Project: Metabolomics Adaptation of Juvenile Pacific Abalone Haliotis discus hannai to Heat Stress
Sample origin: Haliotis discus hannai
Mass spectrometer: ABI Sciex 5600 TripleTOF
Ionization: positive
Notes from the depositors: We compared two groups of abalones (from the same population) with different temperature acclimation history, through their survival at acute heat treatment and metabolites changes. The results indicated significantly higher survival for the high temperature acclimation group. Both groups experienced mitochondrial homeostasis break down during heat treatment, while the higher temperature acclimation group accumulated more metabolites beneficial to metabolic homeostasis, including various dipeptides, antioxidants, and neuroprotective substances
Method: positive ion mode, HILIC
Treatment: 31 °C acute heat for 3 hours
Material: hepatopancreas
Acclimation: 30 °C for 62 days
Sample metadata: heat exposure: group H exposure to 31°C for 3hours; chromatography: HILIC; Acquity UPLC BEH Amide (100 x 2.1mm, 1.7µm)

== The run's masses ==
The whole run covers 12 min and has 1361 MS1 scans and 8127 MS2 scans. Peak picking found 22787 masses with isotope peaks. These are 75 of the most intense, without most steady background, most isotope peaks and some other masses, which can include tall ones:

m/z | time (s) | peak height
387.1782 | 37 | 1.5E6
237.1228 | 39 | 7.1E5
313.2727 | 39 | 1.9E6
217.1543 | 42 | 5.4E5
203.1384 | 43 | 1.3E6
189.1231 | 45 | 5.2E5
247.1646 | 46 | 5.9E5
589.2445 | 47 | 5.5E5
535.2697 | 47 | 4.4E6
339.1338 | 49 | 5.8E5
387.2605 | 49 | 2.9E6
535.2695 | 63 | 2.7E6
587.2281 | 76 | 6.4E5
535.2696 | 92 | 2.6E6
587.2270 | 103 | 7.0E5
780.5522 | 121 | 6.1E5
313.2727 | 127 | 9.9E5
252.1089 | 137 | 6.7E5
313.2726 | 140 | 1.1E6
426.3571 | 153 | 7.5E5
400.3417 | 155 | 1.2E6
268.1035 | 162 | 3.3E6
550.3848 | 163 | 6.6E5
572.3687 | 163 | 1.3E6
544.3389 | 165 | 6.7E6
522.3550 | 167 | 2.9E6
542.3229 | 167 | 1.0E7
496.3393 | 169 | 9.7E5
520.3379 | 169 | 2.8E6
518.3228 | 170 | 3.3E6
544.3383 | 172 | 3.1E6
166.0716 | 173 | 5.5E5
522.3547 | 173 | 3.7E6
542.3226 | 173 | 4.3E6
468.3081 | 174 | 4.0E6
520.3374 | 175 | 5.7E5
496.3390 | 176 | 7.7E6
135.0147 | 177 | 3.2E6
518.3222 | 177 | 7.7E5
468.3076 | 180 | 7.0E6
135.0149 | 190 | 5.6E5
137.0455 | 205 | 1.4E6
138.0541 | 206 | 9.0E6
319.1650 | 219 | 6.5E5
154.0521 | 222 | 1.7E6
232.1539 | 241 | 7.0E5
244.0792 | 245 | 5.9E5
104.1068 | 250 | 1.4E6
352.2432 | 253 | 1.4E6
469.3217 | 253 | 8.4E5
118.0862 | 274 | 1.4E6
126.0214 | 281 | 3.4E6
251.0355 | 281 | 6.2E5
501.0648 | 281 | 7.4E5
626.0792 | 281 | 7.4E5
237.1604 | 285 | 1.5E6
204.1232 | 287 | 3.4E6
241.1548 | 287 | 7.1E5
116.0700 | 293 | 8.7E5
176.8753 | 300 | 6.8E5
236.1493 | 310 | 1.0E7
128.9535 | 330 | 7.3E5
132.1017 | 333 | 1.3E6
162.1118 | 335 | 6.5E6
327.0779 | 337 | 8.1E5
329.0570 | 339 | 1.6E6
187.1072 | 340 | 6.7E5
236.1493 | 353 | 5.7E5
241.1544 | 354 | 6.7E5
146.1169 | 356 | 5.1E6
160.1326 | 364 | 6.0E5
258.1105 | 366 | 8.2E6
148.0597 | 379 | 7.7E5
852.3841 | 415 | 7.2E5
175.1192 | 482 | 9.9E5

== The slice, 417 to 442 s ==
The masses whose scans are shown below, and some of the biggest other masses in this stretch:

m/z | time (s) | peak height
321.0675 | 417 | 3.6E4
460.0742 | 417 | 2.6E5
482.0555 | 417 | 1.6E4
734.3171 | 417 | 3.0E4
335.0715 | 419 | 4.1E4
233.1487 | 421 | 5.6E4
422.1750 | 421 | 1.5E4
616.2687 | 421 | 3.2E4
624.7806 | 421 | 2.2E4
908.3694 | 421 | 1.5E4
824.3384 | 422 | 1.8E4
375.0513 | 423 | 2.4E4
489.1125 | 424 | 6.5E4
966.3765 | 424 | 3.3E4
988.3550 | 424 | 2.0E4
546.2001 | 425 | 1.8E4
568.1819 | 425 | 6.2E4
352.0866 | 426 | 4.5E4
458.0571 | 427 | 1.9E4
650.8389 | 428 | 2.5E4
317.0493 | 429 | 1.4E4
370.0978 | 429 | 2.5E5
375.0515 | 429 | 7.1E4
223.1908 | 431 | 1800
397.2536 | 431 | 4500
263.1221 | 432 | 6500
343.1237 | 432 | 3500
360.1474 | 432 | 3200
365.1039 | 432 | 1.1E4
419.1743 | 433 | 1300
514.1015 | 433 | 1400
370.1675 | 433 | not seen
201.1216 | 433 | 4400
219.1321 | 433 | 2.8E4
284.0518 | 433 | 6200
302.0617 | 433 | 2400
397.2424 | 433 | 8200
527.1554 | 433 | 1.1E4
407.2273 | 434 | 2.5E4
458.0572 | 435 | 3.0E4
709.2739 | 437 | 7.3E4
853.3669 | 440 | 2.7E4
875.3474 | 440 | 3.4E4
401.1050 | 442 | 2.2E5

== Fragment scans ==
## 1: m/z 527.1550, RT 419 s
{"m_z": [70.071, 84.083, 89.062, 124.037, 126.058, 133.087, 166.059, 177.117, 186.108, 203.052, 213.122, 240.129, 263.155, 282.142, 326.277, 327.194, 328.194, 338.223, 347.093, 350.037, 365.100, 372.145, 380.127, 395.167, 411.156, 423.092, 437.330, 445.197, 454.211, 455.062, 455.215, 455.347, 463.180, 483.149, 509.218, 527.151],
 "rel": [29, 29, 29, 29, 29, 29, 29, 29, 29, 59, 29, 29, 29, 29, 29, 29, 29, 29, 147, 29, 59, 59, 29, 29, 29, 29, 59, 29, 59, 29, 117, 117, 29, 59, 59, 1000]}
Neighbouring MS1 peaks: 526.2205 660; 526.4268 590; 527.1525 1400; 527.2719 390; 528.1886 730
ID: Neutral losses: C6H12O6 to 347.093, C12H20O10 to 203.052. Fragments with one fitting formula: 89.062 C4H9O2+. Commonly read as 89.062 (polyethylene glycol unit), though other structures fit.

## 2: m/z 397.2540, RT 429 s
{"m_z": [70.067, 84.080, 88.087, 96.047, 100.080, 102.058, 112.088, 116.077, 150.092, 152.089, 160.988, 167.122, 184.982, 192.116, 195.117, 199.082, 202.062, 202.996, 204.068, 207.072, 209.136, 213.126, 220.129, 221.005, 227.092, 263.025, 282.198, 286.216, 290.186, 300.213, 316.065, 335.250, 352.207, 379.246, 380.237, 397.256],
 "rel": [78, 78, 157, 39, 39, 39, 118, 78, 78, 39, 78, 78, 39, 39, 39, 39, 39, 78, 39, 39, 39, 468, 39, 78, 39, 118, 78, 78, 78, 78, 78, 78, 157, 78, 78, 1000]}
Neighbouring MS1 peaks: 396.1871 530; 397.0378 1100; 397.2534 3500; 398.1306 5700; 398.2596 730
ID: Neutral losses: H2O to 379.246. Fragments with one fitting formula: 88.087 C3H10N3+, 84.080 C5H10N+, 70.067 C4H8N+. Commonly read as 84.080 (lysine or pipecolate immonium), 70.067 (proline immonium), though other structures fit.

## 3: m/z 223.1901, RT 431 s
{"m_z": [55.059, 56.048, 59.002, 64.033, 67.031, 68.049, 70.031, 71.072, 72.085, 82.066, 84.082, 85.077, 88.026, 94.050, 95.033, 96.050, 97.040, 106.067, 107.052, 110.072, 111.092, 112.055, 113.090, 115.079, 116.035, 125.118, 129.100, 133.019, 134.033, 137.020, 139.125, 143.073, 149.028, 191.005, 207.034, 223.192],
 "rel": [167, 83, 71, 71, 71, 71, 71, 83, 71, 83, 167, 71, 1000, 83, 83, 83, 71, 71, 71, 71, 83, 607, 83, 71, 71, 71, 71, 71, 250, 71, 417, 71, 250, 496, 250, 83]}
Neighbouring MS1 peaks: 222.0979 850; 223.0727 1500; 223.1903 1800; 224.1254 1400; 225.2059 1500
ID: Fragments with one fitting formula: 85.077 C4H9N2+, 84.082 C5H10N+. Commonly read as 84.082 (lysine or pipecolate immonium), though other structures fit.

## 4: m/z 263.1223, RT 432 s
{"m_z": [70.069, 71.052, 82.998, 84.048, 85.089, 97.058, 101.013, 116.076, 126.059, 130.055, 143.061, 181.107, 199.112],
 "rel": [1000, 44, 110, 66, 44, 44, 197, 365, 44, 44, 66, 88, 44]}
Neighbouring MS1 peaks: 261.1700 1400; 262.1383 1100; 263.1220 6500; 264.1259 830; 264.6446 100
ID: Ion formula probably C10H19N2O6+. Some main peaks are unassigned, so the spectrum may be mixed.

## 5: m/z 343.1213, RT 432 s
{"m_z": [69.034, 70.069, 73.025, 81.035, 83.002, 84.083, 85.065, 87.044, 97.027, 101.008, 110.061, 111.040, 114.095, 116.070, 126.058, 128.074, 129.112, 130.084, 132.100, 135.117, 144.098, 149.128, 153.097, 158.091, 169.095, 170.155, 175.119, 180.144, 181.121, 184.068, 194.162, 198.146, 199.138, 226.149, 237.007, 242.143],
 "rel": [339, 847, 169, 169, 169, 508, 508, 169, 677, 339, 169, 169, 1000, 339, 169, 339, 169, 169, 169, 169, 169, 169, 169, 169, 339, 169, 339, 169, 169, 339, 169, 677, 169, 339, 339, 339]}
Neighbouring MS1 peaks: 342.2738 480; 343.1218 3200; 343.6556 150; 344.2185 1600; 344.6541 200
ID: Ion formula probably C12H23O11+. This ion alone may not settle the call. Some main peaks are unassigned, so the spectrum may be mixed.

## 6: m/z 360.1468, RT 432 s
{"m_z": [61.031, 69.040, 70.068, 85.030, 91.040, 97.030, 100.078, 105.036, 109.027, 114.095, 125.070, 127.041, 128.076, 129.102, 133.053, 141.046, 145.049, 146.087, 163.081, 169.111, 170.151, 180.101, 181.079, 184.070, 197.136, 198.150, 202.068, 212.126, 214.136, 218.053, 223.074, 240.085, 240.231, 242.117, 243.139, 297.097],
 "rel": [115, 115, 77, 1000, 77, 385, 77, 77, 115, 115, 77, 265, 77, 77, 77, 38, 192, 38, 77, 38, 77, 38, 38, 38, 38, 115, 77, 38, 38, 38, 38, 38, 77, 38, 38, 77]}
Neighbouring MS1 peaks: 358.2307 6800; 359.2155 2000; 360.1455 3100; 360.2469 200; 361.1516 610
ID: Ion formula probably C12H26NO11+. Estimated probability 0.86. Likely class: Organooxygen compounds.
Peaks:
- 85.030 = C4H5O2+
- 91.040 = C3H7O3+
- 97.030 = C5H5O2+
- 127.041 = C6H7O3+
- 145.049 = C6H9O4+

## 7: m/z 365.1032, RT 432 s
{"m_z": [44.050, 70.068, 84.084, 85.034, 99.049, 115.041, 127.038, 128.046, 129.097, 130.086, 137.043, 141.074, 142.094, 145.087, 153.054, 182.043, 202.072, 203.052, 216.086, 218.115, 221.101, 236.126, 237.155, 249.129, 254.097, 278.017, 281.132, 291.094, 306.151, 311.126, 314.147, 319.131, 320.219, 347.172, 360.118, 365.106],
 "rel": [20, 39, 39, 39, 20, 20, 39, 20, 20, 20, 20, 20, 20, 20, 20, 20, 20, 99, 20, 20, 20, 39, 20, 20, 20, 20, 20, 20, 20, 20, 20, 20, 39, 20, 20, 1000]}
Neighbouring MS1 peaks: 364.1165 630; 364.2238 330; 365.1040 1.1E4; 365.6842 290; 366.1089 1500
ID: Ion formula probably C12H22NaO11+. This ion alone may not settle the call.

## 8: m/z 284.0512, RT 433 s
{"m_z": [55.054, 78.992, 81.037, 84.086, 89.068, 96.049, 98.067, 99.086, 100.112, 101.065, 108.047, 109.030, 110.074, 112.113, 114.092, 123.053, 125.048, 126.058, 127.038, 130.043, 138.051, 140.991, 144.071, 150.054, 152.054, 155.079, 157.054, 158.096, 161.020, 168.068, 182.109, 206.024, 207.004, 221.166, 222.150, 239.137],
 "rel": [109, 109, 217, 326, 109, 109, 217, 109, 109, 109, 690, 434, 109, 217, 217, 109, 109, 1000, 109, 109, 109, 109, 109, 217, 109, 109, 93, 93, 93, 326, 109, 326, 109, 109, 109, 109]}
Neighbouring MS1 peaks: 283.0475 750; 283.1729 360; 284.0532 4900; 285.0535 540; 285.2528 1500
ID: Ion formula C8H15NO8P+; adduct and structure open. This ion alone may not settle the call. Some main peaks are unassigned, so the spectrum may be mixed.

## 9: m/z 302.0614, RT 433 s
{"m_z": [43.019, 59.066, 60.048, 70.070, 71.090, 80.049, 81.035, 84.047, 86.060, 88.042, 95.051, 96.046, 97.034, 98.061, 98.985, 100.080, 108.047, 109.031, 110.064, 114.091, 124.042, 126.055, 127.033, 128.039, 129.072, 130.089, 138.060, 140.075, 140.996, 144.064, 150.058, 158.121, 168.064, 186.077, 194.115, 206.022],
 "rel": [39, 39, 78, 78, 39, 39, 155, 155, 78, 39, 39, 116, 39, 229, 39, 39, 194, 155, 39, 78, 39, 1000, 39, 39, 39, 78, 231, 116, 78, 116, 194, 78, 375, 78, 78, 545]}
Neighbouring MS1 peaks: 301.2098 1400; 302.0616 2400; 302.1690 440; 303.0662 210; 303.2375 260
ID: Tentatively N-Acetyl-D-Glucosamine 6-Phosphate, CC(=O)NC1C(O)OC(COP(=O)(O)O)C(O)C1O (C8H16NO9P, [M+H]+). Estimated probability 0.69. Likely class: Organooxygen compounds.
Peaks:
- 81.035 = C5H5O+
- 86.060 = C4H8NO+
- 96.046 = C5H6NO+
- 98.061 = C5H8NO+
- 126.055 = C6H8NO2+
- 140.996 = C2H6O5P+
- 150.058 = C8H8NO2+
- 206.022 = C6H9NO5P+
Chance of each structure for C8H16NO9P [M+H]+:
- N-Acetyl-D-Glucosamine 6-Phosphate, CC(=O)NC1C(O)OC(COP(=O)(O)O)C(O)C1O: 0.69
- CC(=O)NC(C=O)C(O)C(O)C(O)COP(=O)(O)O: 0.03
- none of these: 0.28

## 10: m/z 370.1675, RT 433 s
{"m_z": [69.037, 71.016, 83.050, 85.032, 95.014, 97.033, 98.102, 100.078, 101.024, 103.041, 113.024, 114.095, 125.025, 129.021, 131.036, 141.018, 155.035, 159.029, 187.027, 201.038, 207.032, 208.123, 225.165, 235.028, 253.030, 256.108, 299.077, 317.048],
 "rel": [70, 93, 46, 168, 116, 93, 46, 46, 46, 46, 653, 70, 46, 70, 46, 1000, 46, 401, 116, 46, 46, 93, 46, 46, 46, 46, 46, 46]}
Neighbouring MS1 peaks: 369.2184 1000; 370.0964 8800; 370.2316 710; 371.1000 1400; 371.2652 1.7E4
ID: Fragments with one fitting formula: 113.024 C5H5O3+, 95.014 C5H3O2+.

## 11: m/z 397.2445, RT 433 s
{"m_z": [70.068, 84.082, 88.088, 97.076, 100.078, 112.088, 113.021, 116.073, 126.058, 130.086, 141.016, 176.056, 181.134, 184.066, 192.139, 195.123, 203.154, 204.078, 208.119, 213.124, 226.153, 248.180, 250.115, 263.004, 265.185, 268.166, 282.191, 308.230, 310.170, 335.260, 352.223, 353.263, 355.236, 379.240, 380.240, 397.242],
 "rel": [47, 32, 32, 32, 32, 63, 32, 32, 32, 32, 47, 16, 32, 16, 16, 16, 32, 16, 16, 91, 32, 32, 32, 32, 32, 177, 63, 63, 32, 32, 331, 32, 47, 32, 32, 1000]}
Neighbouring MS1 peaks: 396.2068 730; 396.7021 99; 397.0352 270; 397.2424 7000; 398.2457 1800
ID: Neutral losses: C2H2O to 355.236. Fragments with one fitting formula: 116.073 C5H10NO2+, 88.088 C3H10N3+, 84.082 C5H10N+.

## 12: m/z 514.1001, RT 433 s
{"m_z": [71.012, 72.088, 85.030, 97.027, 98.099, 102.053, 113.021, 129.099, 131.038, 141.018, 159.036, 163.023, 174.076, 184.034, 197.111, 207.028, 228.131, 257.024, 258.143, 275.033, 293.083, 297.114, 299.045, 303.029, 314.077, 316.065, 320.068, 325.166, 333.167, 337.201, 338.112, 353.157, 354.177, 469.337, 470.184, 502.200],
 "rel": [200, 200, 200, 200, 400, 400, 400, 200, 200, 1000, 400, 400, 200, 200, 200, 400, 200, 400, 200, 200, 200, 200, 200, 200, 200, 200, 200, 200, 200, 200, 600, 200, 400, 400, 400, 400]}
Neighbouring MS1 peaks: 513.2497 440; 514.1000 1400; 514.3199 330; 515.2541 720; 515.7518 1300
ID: Fragments with one fitting formula: 85.030 C4H5O2+, 71.012 C3H3O2+.

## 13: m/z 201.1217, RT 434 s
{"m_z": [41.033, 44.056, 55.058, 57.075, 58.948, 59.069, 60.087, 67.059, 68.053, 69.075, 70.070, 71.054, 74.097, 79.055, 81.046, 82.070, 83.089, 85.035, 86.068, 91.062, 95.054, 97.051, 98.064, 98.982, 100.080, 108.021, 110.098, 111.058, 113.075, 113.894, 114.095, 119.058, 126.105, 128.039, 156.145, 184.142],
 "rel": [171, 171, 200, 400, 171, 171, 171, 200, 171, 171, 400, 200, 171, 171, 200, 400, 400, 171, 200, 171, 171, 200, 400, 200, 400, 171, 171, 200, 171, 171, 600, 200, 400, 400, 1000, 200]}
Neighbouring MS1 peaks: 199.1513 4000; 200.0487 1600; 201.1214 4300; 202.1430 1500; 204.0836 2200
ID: Fragments with one fitting formula: 74.097 C4H12N+.

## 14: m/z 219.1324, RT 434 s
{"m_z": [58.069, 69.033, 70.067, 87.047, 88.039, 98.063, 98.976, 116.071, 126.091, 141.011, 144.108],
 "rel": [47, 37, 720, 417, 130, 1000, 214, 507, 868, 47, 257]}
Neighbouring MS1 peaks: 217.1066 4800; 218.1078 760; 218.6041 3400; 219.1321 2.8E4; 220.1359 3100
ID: Ion formula probably C9H19N2O4+. Estimated probability 0.66.
Peaks:
- 70.067 = C4H8N+
- 88.039 = C3H6NO2+
- 116.071 = C5H10NO2+
- 126.091 = C7H12NO+

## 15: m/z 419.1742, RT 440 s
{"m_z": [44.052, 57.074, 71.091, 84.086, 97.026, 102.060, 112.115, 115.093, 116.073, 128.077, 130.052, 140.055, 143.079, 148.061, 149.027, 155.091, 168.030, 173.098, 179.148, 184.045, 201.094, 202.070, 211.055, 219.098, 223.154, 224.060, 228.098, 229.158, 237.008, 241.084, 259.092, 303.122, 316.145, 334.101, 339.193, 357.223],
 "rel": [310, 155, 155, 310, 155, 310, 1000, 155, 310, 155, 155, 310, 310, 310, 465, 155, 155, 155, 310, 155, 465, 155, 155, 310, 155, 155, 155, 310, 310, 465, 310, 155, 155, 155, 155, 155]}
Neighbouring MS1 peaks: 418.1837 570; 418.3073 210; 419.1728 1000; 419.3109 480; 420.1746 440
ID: Fragments with one fitting formula: 116.073 C5H10NO2+.

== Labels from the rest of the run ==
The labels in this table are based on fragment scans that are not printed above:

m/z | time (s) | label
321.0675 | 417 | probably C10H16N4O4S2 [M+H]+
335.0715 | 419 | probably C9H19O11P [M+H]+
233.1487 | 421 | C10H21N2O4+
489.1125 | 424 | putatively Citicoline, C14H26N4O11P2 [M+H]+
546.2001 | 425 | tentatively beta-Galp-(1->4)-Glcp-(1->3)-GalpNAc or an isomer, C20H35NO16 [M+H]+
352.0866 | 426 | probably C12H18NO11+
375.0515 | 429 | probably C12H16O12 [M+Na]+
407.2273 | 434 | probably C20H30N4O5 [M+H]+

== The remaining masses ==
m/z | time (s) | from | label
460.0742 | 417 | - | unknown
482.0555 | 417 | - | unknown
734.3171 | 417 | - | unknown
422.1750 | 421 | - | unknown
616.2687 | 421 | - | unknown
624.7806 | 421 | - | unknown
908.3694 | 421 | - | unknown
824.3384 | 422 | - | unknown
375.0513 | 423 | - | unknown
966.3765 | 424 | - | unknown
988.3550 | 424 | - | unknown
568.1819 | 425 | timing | probably [M+Na]+ of the molecule that gives 546.2001 (tentatively beta-Galp-(1->4)-Glcp-(1->3)-GalpNAc or an isomer)
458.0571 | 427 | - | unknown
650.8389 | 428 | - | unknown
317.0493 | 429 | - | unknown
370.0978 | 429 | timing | probably [M+NH4]+ of the molecule that gives 375.0515 (C12H16O12)
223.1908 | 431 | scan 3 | unknown
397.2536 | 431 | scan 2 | unknown
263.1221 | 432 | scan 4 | tentatively C10H19N2O6+ (the spectrum may be mixed)
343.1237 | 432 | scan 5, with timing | probably [M+H]+ of the molecule that gives 365.1039 (tentatively C12H22O11)
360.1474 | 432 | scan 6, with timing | probably [M+NH4]+ of the molecule that gives 365.1039 (tentatively C12H22O11)
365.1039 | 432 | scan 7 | tentatively C12H22NaO11+, which with 343.1237 and 360.1474 fits [M+Na]+ of C12H22O11
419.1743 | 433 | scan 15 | unknown
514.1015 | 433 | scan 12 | unknown
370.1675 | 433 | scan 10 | unknown
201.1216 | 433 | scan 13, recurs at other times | unknown (perhaps background, or a peak's tail)
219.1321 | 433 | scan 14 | tentatively C9H19N2O4+
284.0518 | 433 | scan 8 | probably C8H15NO8P+ (the spectrum may be mixed)
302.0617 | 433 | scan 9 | tentatively N-Acetyl-D-Glucosamine 6-Phosphate, C8H16NO9P [M+H]+
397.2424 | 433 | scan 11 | unknown
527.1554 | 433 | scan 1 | unknown
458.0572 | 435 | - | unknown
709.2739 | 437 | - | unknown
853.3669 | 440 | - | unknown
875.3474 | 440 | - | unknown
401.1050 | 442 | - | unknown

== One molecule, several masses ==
- At 425 s, 2 masses probably come from one molecule, tentatively beta-Galp-(1->4)-Glcp-(1->3)-GalpNAc or an isomer (C20H35NO16): 546.2001 [M+H]+ and 568.1819 [M+Na]+.
- At 429 s, 2 masses probably come from one molecule, C12H16O12: 375.0515 [M+Na]+ and 370.0978 [M+NH4]+.
- At 432 s, 3 masses probably come from one molecule, C12H22O11: 365.1039 [M+Na]+, 343.1237 [M+H]+ and 360.1474 [M+NH4]+.